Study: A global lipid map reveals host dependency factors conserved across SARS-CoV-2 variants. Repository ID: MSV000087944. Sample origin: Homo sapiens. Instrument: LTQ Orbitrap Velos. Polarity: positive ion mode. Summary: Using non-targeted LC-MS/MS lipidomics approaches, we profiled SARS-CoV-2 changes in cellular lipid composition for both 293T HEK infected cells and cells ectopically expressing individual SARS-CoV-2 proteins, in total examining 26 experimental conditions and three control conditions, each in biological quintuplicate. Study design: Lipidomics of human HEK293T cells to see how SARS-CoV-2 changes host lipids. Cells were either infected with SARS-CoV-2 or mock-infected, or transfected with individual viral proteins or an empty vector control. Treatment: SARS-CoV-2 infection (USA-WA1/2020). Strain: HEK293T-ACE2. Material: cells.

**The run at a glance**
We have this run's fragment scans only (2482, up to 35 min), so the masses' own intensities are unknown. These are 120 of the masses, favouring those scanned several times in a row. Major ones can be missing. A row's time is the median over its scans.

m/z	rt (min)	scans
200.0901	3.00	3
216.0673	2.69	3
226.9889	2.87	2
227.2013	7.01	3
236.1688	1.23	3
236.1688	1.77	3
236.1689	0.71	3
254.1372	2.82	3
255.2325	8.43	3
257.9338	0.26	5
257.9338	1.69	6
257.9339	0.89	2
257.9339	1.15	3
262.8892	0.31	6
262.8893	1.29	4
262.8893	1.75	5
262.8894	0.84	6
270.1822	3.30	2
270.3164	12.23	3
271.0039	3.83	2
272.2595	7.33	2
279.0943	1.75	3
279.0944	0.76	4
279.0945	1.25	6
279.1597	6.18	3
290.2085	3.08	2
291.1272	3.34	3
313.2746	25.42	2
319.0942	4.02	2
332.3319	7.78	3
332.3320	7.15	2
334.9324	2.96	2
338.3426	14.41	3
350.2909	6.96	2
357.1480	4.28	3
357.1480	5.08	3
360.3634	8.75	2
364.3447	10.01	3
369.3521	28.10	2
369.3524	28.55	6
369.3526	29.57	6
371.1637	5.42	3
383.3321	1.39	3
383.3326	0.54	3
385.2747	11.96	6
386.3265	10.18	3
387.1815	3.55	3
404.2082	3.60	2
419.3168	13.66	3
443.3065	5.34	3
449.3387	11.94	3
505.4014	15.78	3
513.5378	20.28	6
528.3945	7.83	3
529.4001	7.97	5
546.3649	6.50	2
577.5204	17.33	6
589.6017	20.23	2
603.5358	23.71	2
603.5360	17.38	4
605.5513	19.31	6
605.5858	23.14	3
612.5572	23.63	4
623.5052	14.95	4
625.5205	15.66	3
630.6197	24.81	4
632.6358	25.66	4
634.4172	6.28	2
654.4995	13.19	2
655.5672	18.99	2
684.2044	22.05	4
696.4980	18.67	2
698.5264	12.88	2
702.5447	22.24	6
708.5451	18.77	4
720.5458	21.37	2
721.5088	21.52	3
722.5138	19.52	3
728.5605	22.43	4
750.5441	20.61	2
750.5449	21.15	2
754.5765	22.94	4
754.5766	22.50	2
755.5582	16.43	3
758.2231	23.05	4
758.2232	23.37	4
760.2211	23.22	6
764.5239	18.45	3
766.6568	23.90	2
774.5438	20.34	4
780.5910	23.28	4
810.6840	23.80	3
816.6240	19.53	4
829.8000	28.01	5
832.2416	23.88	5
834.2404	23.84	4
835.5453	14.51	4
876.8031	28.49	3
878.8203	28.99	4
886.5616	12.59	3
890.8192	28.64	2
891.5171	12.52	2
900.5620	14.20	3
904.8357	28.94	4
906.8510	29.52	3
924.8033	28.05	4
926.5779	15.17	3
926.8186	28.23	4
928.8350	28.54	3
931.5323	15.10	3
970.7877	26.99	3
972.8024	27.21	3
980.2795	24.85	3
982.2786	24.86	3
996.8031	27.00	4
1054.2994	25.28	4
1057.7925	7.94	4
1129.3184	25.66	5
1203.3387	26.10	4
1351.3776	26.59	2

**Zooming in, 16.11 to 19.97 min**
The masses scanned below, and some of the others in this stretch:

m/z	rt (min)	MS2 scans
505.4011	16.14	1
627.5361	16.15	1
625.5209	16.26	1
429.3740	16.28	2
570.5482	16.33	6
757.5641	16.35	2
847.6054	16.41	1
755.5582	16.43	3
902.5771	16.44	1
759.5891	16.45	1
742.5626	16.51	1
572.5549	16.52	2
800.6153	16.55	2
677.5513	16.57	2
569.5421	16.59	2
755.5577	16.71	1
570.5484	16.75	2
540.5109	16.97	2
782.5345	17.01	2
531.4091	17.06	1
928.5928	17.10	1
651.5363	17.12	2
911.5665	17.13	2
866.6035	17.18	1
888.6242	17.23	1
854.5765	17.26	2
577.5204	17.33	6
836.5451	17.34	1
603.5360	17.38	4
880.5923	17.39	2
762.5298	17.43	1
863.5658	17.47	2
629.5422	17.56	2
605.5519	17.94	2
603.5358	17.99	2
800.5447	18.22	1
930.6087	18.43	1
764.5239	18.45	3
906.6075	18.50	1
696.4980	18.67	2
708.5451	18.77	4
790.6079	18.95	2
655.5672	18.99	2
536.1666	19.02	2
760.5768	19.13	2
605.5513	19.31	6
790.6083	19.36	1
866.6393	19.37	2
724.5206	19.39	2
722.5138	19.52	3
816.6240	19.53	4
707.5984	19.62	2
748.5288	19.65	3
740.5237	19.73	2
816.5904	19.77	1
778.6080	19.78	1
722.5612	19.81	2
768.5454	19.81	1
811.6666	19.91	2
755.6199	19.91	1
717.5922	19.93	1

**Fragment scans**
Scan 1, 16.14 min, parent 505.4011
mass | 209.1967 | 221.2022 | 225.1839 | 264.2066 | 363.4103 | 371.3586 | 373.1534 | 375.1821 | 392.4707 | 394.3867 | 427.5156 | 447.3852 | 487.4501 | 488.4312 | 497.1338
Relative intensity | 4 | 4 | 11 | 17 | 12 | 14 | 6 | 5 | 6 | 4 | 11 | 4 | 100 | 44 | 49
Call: Tentative composition C30H53N2O4+. A better scan would help confirm this. Some main peaks are unassigned, so the spectrum may be mixed.

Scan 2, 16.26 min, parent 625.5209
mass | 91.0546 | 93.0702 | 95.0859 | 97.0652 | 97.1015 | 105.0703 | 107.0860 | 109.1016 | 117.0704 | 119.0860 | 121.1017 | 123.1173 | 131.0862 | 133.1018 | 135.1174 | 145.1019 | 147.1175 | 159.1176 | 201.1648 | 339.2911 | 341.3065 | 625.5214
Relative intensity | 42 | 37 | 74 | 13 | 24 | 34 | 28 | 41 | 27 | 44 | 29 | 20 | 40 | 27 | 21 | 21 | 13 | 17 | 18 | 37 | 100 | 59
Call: Tentative composition C41H69O4+.
Annotated peaks:
625.5214: C41H69O4+ (precursor)
341.3065: C21H41O3+
339.2911: C21H39O3+
201.1648: C15H21+
159.1176: C12H15+
147.1175: C11H15+
145.1019: C11H13+
135.1174: C10H15+
133.1018: C10H13+
131.0862: C10H11+
123.1173: C9H15+
121.1017: C9H13+
119.0860: C9H11+
117.0704: C9H9+
109.1016: C8H13+
107.0860: C8H11+
105.0703: C8H9+
97.1015: C7H13+
97.0652: C6H9O+
95.0859: C7H11+
93.0702: C7H9+
91.0546: C7H7+

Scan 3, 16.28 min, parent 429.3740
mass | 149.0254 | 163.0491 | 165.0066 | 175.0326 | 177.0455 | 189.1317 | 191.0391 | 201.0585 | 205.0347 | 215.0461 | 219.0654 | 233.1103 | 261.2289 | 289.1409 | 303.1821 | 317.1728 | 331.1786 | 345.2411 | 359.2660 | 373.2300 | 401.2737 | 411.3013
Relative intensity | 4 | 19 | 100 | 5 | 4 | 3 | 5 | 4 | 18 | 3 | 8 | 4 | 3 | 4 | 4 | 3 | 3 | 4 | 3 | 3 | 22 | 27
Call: The ion is C29H49O2+. A better scan would help confirm this. Some main peaks are unassigned, so the spectrum may be mixed.

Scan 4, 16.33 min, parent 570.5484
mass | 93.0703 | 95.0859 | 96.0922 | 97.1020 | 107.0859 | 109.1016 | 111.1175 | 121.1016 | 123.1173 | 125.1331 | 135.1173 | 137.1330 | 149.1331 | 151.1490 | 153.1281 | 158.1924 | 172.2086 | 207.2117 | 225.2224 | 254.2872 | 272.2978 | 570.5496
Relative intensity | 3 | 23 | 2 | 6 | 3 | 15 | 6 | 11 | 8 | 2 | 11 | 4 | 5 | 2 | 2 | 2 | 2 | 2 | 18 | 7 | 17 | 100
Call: By mass alone: 153.1281 C10H17O+, 151.1490 C11H19+, 149.1331 C11H17+, 137.1330 C10H17+, 135.1173 C10H15+, 125.1331 C9H17+, 123.1173 C9H15+, 121.1016 C9H13+, 111.1175 C8H15+, 109.1016 C8H13+, 107.0859 C8H11+, 97.1020 C7H13+, 95.0859 C7H11+, 93.0703 C7H9+. Formula: undetermined. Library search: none.

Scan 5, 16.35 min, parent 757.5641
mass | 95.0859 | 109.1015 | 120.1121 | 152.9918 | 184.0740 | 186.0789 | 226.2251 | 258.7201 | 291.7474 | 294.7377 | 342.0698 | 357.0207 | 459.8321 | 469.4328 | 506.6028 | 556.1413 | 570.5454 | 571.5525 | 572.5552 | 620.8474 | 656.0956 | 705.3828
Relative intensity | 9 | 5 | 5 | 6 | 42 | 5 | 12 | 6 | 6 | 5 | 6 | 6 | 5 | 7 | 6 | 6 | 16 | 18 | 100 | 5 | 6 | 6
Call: By mass alone: 109.1015 C8H13+, 95.0859 C7H11+. Formula: undetermined. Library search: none.

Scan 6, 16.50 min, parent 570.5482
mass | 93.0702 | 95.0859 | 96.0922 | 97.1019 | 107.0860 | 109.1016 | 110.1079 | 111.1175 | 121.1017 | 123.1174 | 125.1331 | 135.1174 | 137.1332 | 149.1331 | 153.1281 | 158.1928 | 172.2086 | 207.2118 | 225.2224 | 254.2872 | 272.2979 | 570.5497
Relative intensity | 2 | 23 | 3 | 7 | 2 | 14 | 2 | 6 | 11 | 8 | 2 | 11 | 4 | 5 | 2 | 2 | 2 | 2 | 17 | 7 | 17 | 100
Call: Tentative composition C35H72NO4+. A better scan would help confirm this. Confidence 0.70.
Annotated peaks:
570.5497: C35H72NO4+ (precursor)
225.2224: C15H29O+
207.2118: C15H27+
153.1281: C10H17O+
149.1331: C11H17+
137.1332: C10H17+
135.1174: C10H15+
125.1331: C9H17+
123.1174: C9H15+
121.1017: C9H13+
111.1175: C8H15+
109.1016: C8H13+
107.0860: C8H11+
97.1019: C7H13+
95.0859: C7H11+
93.0702: C7H9+

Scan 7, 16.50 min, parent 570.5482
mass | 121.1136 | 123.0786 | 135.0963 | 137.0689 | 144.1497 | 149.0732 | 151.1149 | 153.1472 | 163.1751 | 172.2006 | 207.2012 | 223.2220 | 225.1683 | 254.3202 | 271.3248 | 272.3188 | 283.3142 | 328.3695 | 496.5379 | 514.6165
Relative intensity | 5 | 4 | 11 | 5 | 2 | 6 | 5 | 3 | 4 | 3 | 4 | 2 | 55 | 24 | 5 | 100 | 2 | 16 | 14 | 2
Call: Tentative composition C35H72NO4+. A better scan would help confirm this. Some main peaks are unassigned, so the spectrum may be mixed.

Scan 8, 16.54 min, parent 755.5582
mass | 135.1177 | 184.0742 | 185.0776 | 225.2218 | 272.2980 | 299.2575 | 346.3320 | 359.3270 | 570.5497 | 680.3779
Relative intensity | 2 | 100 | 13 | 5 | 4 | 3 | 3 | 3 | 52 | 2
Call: Candidate ion formulas, none certain: C45H75N2O7+ 0.09. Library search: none.

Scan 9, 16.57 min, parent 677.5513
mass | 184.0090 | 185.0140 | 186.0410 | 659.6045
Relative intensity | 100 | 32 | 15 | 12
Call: Likely inorganic or metal-containing ion. A better scan would help confirm this. Confidence 0.76.

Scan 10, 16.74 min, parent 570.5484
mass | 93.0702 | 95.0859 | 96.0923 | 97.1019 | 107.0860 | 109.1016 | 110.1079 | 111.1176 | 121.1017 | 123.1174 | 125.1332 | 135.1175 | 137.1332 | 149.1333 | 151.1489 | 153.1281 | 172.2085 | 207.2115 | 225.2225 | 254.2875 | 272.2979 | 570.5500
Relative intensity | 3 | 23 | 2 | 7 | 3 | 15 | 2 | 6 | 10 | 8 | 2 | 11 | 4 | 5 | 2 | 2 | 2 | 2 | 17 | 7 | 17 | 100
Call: Tentative composition C35H72NO4+. A better scan would help confirm this. Confidence 0.67.
Annotated peaks:
570.5500: C35H72NO4+ (precursor)
225.2225: C15H29O+
207.2115: C15H27+
153.1281: C10H17O+
151.1489: C11H19+
149.1333: C11H17+
137.1332: C10H17+
135.1175: C10H15+
125.1332: C9H17+
123.1174: C9H15+
121.1017: C9H13+
111.1176: C8H15+
109.1016: C8H13+
107.0860: C8H11+
97.1019: C7H13+
95.0859: C7H11+
93.0702: C7H9+

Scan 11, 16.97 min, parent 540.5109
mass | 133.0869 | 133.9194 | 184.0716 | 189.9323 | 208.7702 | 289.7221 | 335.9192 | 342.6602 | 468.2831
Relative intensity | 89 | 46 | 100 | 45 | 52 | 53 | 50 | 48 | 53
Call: Likely inorganic or metal-containing ion. Confidence 0.65.

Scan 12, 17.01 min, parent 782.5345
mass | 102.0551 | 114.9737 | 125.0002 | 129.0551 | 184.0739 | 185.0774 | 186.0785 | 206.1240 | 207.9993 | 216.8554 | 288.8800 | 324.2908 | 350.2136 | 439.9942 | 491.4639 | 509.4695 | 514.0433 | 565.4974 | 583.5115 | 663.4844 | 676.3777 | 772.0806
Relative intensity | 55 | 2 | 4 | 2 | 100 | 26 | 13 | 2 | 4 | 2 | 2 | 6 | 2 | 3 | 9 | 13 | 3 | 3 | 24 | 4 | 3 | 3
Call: Tentative composition C43H77NO9P+.
Annotated peaks:
583.5115: C39H67O3+
491.4639: C36H59+
324.2908: C20H38NO2+
184.0739: C5H15NO4P+
102.0551: C4H8NO2+

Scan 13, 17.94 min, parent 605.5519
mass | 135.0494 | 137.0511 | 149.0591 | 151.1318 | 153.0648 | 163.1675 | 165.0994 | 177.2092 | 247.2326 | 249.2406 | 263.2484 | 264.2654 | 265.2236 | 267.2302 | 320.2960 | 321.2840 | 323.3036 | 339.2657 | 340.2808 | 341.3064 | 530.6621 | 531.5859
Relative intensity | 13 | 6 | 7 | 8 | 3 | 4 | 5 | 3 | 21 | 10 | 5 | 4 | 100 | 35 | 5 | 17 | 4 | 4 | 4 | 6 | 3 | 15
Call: The ion is C39H73O4+. A better scan would help confirm this. Some main peaks are unassigned, so the spectrum may be mixed.

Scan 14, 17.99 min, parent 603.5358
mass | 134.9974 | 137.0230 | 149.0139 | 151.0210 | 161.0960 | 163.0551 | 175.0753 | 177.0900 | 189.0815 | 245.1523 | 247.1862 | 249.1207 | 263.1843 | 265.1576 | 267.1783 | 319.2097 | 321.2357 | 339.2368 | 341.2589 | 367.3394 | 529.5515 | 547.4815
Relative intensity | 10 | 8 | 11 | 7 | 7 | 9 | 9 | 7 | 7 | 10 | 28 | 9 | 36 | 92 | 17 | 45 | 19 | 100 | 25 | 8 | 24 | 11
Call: The ion is C39H71O4+. A better scan would help confirm this. Some main peaks are unassigned, so the spectrum may be mixed.

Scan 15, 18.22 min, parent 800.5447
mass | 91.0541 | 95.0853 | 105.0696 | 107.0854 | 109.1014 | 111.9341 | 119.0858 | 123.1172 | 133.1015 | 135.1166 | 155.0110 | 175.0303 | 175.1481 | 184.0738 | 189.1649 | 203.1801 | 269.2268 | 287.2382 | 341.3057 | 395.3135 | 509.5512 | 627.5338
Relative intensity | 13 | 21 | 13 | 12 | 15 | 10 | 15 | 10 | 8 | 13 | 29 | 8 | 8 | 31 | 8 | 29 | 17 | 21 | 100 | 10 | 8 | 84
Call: C43H79NO10P+; most likely C43H78NO10P as [M+H]+. No structure assigned. Confidence 0.90. Likely class: Glycerophospholipids.
Annotated peaks:
341.3057: C21H41O3+
287.2382: C20H31O+
269.2268: C20H29+
203.1801: C15H23+
189.1649: C14H21+
184.0738: C5H15NO4P+
175.1481: C13H19+
155.0110: C3H8O5P+
135.1166: C10H15+
133.1015: C10H13+
123.1172: C9H15+
119.0858: C9H11+
109.1014: C8H13+
107.0854: C8H11+
105.0696: C8H9+
95.0853: C7H11+
91.0541: C7H7+

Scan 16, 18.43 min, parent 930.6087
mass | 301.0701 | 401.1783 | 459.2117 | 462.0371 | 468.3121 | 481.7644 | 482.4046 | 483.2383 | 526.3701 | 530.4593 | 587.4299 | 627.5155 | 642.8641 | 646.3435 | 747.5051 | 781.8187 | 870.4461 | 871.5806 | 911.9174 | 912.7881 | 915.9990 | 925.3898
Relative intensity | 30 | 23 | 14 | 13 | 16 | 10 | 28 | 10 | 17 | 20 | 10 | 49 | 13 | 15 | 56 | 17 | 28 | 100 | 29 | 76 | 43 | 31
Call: Tentative composition C49H89NO13P+.

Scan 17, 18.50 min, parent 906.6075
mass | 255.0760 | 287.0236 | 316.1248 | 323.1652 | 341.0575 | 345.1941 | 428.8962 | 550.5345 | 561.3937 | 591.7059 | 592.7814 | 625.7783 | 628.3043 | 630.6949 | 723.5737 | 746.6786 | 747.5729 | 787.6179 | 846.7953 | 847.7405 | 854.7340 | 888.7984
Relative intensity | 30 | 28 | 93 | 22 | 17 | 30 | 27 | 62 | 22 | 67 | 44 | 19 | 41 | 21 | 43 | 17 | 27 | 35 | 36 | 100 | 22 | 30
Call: Tentative composition C47H89NO13P+. A better scan would help confirm this.

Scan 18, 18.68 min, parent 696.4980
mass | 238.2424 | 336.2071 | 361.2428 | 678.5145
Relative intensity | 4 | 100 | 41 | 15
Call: The ion is C39H71NO7P+. Confidence 0.98. Likely class: Glycerophospholipids. A better scan would help confirm this.

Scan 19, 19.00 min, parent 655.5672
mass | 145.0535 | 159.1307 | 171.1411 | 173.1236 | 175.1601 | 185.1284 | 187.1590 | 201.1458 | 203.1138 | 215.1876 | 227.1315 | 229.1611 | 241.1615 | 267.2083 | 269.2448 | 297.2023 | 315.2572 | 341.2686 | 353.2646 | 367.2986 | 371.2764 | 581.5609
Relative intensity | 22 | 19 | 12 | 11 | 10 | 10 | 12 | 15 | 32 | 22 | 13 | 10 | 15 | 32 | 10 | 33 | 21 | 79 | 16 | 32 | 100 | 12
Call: The ion is C43H75O4+. A better scan would help confirm this. Some main peaks are unassigned, so the spectrum may be mixed.

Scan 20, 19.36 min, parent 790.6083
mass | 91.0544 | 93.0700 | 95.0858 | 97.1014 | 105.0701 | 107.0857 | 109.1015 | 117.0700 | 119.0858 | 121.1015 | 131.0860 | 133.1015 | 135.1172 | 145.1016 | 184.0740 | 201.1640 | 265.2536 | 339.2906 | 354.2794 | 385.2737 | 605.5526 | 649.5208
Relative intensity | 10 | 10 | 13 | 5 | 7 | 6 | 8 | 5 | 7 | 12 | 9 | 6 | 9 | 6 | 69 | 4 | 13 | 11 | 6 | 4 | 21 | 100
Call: By mass alone: 145.1016 C11H13+, 135.1172 C10H15+, 133.1015 C10H13+, 131.0860 C10H11+, 121.1015 C9H13+, 119.0858 C9H11+, 117.0700 C9H9+, 109.1015 C8H13+, 107.0857 C8H11+, 105.0701 C8H9+, 97.1014 C7H13+, 95.0858 C7H11+, 93.0700 C7H9+, 91.0544 C7H7+. Formula: undetermined. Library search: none.

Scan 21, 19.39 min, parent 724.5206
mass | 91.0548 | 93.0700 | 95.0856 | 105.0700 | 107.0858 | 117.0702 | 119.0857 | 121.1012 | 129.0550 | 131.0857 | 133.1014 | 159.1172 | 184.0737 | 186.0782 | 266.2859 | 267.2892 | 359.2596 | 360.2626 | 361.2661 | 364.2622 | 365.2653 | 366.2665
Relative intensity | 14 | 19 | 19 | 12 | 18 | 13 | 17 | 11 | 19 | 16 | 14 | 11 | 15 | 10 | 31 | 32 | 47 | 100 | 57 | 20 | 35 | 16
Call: The ion is C41H73NO7P+. Confidence 0.95. Likely class: Glycerophospholipids. What was isolated is the M+2 isotope of that ion.

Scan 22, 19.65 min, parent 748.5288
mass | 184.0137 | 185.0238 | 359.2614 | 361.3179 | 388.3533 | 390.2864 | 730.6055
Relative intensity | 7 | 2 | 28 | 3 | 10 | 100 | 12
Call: Tentative composition C43H75NO7P+.

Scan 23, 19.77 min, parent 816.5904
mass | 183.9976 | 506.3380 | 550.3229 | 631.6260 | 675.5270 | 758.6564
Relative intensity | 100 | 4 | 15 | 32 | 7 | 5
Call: Tentative composition C48H83NO7P+. A better scan would help confirm this. Some main peaks are unassigned, so the spectrum may be mixed.

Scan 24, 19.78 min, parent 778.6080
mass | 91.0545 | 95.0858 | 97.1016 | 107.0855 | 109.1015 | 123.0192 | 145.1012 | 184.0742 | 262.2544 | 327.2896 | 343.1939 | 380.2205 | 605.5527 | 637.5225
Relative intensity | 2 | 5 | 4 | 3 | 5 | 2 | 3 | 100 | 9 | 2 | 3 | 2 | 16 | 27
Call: By mass alone: 109.1015 C8H13+, 95.0858 C7H11+. Formula: undetermined. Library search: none.

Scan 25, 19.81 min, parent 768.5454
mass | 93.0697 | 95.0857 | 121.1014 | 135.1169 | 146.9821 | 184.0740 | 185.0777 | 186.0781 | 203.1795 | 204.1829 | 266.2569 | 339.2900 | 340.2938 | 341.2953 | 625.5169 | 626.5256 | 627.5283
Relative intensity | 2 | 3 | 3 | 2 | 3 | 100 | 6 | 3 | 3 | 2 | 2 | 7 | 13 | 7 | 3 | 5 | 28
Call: Tentative composition C43H77NO8P+. What was isolated is the M+2 isotope of that ion. Confidence 0.57.

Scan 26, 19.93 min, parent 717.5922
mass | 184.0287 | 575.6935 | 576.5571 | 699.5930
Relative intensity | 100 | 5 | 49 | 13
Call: Tentatively the lipid SM 35:1;O2 (C40H81N2O6P, [M+H]+). A better scan would help confirm this. Confidence 0.69.
Annotated peaks:
184.0287: C8H9O3P+•

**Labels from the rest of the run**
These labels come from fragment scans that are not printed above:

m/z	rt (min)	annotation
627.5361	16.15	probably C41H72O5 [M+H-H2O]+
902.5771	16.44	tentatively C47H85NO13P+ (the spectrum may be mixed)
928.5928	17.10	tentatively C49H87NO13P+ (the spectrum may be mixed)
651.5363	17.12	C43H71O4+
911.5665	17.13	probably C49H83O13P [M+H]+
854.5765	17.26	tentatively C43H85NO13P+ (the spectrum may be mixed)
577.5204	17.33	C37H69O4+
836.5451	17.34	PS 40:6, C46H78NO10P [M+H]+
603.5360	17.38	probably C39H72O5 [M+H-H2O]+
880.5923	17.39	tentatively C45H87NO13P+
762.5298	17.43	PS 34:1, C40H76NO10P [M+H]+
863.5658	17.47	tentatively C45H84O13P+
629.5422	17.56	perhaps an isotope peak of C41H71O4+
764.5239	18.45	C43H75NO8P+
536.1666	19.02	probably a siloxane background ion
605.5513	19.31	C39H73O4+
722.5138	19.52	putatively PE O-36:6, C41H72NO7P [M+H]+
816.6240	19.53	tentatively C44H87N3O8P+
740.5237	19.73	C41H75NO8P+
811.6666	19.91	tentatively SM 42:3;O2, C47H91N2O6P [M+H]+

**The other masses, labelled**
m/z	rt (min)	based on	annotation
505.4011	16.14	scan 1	tentatively C30H53N2O4+ (the spectrum may be mixed)
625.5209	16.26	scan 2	tentatively C41H69O4+
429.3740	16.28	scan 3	probably C29H49O2+ (the spectrum may be mixed)
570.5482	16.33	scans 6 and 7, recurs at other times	tentatively C35H72NO4+ (perhaps background, or a peak's tail)
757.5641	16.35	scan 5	no label
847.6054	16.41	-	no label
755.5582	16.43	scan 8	no label
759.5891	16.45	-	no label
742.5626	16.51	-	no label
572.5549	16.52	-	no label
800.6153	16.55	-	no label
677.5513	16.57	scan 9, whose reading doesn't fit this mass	no label
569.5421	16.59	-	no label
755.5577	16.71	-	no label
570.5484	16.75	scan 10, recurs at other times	tentatively C35H72NO4+ (perhaps background, or a peak's tail)
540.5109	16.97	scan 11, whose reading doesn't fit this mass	no label
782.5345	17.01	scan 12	tentatively C43H77NO9P+
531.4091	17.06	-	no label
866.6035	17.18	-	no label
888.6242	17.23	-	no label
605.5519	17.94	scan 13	probably C39H73O4+ (the spectrum may be mixed)
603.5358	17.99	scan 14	probably C39H71O4+ (the spectrum may be mixed)
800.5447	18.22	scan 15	probably C43H78NO10P [M+H]+
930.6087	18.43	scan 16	tentatively C49H89NO13P+
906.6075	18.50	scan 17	tentatively C47H89NO13P+
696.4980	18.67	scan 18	probably C39H71NO7P+
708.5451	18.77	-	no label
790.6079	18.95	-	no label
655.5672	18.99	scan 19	probably C43H75O4+ (the spectrum may be mixed)
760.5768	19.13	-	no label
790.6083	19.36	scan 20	no label
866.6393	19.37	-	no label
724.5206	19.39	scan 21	perhaps an isotope peak of C41H73NO7P+
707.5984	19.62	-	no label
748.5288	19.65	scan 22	tentatively C43H75NO7P+
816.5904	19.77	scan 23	tentatively C48H83NO7P+ (the spectrum may be mixed)
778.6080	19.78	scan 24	no label
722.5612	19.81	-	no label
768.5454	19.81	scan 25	perhaps an isotope peak of C43H77NO8P+
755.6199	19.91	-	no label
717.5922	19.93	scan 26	tentatively SM 35:1;O2, C40H81N2O6P [M+H]+